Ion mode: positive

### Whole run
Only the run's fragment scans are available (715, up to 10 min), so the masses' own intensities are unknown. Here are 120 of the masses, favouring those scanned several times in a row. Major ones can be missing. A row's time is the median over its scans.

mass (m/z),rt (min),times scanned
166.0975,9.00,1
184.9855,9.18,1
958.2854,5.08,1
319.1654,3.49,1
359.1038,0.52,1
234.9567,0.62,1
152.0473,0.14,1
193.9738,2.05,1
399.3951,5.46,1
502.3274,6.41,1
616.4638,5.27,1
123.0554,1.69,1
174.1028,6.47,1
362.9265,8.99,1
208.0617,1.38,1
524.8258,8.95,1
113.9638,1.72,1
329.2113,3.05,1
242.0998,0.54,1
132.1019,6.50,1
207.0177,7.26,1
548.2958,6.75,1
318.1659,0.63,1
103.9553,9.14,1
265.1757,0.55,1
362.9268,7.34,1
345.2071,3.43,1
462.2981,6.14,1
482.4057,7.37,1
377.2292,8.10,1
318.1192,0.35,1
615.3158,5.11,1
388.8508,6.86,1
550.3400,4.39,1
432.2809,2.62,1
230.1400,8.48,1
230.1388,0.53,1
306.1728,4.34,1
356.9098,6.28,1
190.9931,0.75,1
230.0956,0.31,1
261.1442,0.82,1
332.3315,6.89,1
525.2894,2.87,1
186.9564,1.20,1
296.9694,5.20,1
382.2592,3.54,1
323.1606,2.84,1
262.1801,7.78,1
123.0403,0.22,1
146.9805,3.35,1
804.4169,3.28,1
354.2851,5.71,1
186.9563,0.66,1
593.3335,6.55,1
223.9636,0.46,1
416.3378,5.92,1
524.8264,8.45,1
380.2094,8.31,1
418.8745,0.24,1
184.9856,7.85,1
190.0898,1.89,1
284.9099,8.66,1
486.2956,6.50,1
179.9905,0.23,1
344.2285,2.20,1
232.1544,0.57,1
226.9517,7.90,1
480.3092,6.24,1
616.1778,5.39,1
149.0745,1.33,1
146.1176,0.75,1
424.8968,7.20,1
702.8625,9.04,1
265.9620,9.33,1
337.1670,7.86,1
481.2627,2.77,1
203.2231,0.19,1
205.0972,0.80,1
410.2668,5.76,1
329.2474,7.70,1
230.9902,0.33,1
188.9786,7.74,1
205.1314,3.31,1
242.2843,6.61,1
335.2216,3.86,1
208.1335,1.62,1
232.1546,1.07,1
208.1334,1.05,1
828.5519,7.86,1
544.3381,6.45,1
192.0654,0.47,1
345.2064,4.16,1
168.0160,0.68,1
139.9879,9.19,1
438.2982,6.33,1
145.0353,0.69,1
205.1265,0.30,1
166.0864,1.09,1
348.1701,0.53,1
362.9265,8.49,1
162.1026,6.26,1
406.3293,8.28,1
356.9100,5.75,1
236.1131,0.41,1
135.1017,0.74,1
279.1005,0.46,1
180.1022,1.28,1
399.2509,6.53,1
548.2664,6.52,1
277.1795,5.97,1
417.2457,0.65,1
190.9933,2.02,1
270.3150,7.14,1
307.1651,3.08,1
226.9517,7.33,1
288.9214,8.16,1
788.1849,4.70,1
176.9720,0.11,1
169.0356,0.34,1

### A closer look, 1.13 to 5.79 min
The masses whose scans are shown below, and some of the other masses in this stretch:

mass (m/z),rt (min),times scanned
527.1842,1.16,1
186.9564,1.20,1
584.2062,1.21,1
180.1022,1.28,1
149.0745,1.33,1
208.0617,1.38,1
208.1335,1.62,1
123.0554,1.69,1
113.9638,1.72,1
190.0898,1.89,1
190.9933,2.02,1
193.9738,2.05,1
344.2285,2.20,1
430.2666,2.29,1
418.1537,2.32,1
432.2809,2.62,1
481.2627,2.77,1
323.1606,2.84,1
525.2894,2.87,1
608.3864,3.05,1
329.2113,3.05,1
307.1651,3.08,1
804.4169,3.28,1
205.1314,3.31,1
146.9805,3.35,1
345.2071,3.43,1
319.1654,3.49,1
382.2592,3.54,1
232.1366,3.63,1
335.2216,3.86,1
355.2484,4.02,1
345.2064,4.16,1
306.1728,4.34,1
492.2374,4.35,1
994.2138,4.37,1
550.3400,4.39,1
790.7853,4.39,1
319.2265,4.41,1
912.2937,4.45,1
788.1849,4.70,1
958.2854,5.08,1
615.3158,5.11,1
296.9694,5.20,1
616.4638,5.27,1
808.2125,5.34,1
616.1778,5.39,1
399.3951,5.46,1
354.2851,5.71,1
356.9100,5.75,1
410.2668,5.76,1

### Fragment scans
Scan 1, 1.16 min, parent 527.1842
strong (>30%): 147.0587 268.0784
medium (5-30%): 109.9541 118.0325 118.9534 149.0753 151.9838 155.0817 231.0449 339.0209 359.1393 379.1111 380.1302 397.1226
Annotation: Likely formula C19H34N4O9S2 ([M+H]+, ion C19H35N4O9S2+). Estimated probability 0.91.
Candidates for C19H34N4O9S2 [M+H]+, with the chance of each:
  CC(C)(CO)C(O)C(=O)NCCC(=O)NCCSSCC(NC(=O)CCC(N)C(=O)O)C(=O)O (in silico), p=21%
  other, p=79%

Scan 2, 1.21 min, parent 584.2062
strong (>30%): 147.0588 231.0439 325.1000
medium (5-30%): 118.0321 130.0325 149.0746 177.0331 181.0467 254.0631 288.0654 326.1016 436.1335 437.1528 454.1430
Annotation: Likely formula C21H37N5O10S2 ([M+H]+, ion C21H38N5O10S2+). Estimated probability 0.92.
Candidates for C21H37N5O10S2 [M+H]+, with the chance of each:
  CC(C)(CO)C(O)C(=O)NCCC(=O)NCCSSCC(NC(=O)CCC(N)C(=O)O)C(=O)NCC(=O)O (in silico), p=20%
  other, p=80%

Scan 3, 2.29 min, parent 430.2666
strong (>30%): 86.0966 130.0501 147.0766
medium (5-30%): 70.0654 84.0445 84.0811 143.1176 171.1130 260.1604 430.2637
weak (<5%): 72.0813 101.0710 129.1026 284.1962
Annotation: Assigned ions: 260.1604 C11H22N3O4+, 147.0766 C5H11N2O3+, 130.0501 C5H8NO3+, 86.0966 C5H12N+. Likely formula C19H35N5O6 ([M+H]+, ion C19H36N5O6+). Estimated probability 0.99.

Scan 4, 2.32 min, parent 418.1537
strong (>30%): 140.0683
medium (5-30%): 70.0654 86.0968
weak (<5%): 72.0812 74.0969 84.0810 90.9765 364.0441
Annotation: Low-mass fragments fit 86.0968 C5H12N+, 70.0654 C4H8N+.

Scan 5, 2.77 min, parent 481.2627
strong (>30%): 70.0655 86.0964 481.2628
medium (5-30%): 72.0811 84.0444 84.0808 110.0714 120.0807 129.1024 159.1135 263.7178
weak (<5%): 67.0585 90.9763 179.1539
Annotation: Likely formula C21H38N4O7 ([M+Na]+, ion C21H38N4NaO7+). Another ion of the same compound would help confirm this. Estimated probability 0.87.

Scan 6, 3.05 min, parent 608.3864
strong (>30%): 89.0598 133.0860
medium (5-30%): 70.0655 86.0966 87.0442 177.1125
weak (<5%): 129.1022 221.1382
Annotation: Composition C26H58NO14+; not identified further. Estimated probability 0.99.

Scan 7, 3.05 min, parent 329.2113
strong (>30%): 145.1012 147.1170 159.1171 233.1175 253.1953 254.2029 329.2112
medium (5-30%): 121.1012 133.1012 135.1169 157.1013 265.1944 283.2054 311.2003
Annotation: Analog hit: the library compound | CC1(C(=O)O)CCCC2(C)C1CCC13CC(CCC21)C1(CO)OC31 | [M+H-H2O]+ | delta +12.0000 | +C. That gives C21H29O3+. The scaffold is a hypothesis.

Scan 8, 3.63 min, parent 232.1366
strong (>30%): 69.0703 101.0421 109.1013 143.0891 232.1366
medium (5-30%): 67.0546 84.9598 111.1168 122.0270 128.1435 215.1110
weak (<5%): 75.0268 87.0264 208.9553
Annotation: Likely formula C11H21NO2S ([M+H]+, ion C11H22NO2S+). Estimated probability 0.96.
Candidates for C11H21NO2S [M+H]+, with the chance of each:
  2-heptan-3-yl-1,3-thiazolidine-4-carboxylic acid, CCCCC(CC)C1NC(C(=O)O)CS1, p=29%
  2-heptyl-1,3-thiazolidine-4-carboxylic acid, CCCCCCCC1NC(C(=O)O)CS1, p=18%
  CCCCCC(C)C1NC(C(=O)O)CS1 (in silico), p=3%
  other, p=50%

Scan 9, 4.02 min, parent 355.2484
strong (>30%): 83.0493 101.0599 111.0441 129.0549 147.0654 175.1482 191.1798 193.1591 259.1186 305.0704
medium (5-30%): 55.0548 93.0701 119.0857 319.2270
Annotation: Fragments: 111.0441 C6H7O2+, 101.0599 C5H9O2+. Composition C20H35O5+; not identified further. Estimated probability 0.99.
Candidates for C20H34O5 [M+H]+, with the chance of each:
  CCCCCCC=CC1C(O)CC(O)C1CC(=O)CCCCC(=O)O, p=10%
  CCCCCC(O)C=CC1CCC(O)C1CC(=O)CCCCC(=O)O (in silico), p=9%
  6-beta-Prostaglandin I1, CCCCCC(O)C=CC1C(O)CC2OC(CCCCC(=O)O)CC21, p=8%
  other, p=73%

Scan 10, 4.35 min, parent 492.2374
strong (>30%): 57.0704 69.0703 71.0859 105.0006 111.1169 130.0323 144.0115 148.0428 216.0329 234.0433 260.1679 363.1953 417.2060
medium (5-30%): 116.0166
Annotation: Assigned product ions: 234.0433 C8H12NO5S+, 216.0329 C8H10NO4S+, 71.0859 C5H11+. Likely formula C21H37N3O8S ([M+H]+, ion C21H38N3O8S+). Estimated probability 0.99.
Candidates for C21H37N3O8S [M+H]+, with the chance of each:
  CCCCC(CC)COC(=O)CCSCC(NC(=O)CCC(N)C(=O)O)C(=O)NCC(=O)O (in silico), p=13%
  CCCCCCCCOC(=O)CCSCC(NC(=O)CCC(N)C(=O)O)C(=O)NCC(=O)O (in silico), p=4%
  other, p=83%

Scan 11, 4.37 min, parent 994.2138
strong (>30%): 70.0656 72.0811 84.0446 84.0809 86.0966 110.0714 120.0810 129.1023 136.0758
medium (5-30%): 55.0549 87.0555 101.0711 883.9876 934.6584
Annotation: Low-mass fragments fit 129.1023 C6H13N2O+, 120.0810 C8H10N+, 86.0966 C5H12N+, 72.0811 C4H10N+, 70.0656 C4H8N+.

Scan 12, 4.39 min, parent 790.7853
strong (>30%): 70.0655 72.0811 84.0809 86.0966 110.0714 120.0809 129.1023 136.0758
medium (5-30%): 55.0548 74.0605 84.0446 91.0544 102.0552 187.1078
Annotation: Low-mass fragments fit 136.0758 C8H10NO+, 120.0809 C8H10N+, 86.0966 C5H12N+, 84.0809 C5H10N+, 72.0811 C4H10N+.

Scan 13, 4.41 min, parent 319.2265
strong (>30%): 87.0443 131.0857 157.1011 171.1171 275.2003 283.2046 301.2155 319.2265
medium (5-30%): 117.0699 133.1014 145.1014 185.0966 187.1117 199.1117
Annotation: Neutral losses: H2O (water) to 301.2155. Putatively PGB1 (C20H32O4, [M+H-H2O]+): C(O)(C=CC1=C(CCCCCCC(=O)O)C(=O)CC1)CCCCC Regioisomers cannot be ruled out by MS2.

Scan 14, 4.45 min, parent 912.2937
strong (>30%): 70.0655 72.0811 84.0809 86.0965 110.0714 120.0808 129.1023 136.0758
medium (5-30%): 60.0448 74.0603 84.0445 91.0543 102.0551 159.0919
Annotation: Low-mass fragments fit 136.0758 C8H10NO+, 129.1023 C6H13N2O+, 86.0965 C5H12N+, 72.0811 C4H10N+, 70.0655 C4H8N+.

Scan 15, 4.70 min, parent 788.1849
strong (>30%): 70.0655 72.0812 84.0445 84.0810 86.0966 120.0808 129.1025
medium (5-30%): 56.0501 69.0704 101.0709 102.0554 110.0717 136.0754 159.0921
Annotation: Low-mass fragments fit 120.0808 C8H10N+, 86.0966 C5H12N+, 84.0810 C5H10N+, 72.0812 C4H10N+, 70.0655 C4H8N+.

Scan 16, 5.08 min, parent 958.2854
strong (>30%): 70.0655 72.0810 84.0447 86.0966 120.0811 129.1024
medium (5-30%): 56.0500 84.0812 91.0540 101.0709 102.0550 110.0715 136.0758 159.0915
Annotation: Low-mass fragments fit 120.0811 C8H10N+, 86.0966 C5H12N+, 84.0447 C4H6NO+, 72.0810 C4H10N+, 70.0655 C4H8N+.

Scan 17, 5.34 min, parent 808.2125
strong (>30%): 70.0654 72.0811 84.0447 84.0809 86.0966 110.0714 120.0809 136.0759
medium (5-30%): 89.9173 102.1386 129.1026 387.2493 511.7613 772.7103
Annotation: Low-mass fragments fit 120.0809 C8H10N+, 86.0966 C5H12N+, 84.0447 C4H6NO+, 72.0811 C4H10N+, 70.0654 C4H8N+.

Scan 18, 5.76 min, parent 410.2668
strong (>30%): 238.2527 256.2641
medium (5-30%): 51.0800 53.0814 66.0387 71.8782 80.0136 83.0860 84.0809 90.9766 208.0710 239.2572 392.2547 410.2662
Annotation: [M+H]+ of LPE O-14:1, C19H40NO6P. Estimated probability 0.91.

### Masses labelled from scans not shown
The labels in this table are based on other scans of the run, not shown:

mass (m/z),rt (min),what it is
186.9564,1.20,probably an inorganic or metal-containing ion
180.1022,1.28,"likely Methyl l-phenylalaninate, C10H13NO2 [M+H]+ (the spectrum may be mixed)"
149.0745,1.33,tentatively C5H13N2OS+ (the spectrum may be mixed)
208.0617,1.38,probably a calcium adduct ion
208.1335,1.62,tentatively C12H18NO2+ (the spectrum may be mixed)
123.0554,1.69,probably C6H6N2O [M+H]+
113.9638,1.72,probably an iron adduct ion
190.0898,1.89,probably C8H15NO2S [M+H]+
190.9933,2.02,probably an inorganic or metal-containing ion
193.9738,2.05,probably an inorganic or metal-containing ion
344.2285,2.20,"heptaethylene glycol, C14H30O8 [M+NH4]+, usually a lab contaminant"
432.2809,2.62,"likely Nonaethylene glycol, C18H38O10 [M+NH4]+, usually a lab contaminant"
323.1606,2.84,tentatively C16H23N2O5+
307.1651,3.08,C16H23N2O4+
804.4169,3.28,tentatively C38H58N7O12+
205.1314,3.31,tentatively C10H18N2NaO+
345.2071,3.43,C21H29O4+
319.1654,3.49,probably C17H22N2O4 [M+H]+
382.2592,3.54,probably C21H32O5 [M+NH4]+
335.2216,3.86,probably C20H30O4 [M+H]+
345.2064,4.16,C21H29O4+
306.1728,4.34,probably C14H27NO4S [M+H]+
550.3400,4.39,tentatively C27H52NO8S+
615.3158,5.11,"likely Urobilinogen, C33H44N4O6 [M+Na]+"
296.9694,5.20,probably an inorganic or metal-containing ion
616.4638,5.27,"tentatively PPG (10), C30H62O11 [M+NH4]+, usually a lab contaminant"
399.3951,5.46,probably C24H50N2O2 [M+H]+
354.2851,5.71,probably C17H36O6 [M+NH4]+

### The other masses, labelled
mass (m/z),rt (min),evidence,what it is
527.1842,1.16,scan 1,probably C19H34N4O9S2 [M+H]+
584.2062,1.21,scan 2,probably C21H37N5O10S2 [M+H]+
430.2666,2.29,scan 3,probably C19H35N5O6 [M+H]+
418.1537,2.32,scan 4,not assigned
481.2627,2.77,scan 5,probably C21H38N4O7 [M+Na]+
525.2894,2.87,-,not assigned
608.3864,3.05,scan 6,C26H58NO14+
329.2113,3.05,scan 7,C21H29O3+
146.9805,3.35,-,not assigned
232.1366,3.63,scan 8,probably C11H21NO2S [M+H]+
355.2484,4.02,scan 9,C20H35O5+
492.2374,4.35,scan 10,probably C21H37N3O8S [M+H]+
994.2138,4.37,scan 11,not assigned
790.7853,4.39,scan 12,not assigned
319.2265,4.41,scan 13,"putatively PGB1, C20H32O4 [M+H-H2O]+"
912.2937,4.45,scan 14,not assigned
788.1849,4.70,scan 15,not assigned
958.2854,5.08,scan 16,not assigned
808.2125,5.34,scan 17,not assigned
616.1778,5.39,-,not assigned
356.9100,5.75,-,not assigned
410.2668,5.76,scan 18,"LPE O-14:1, C19H40NO6P [M+H]+"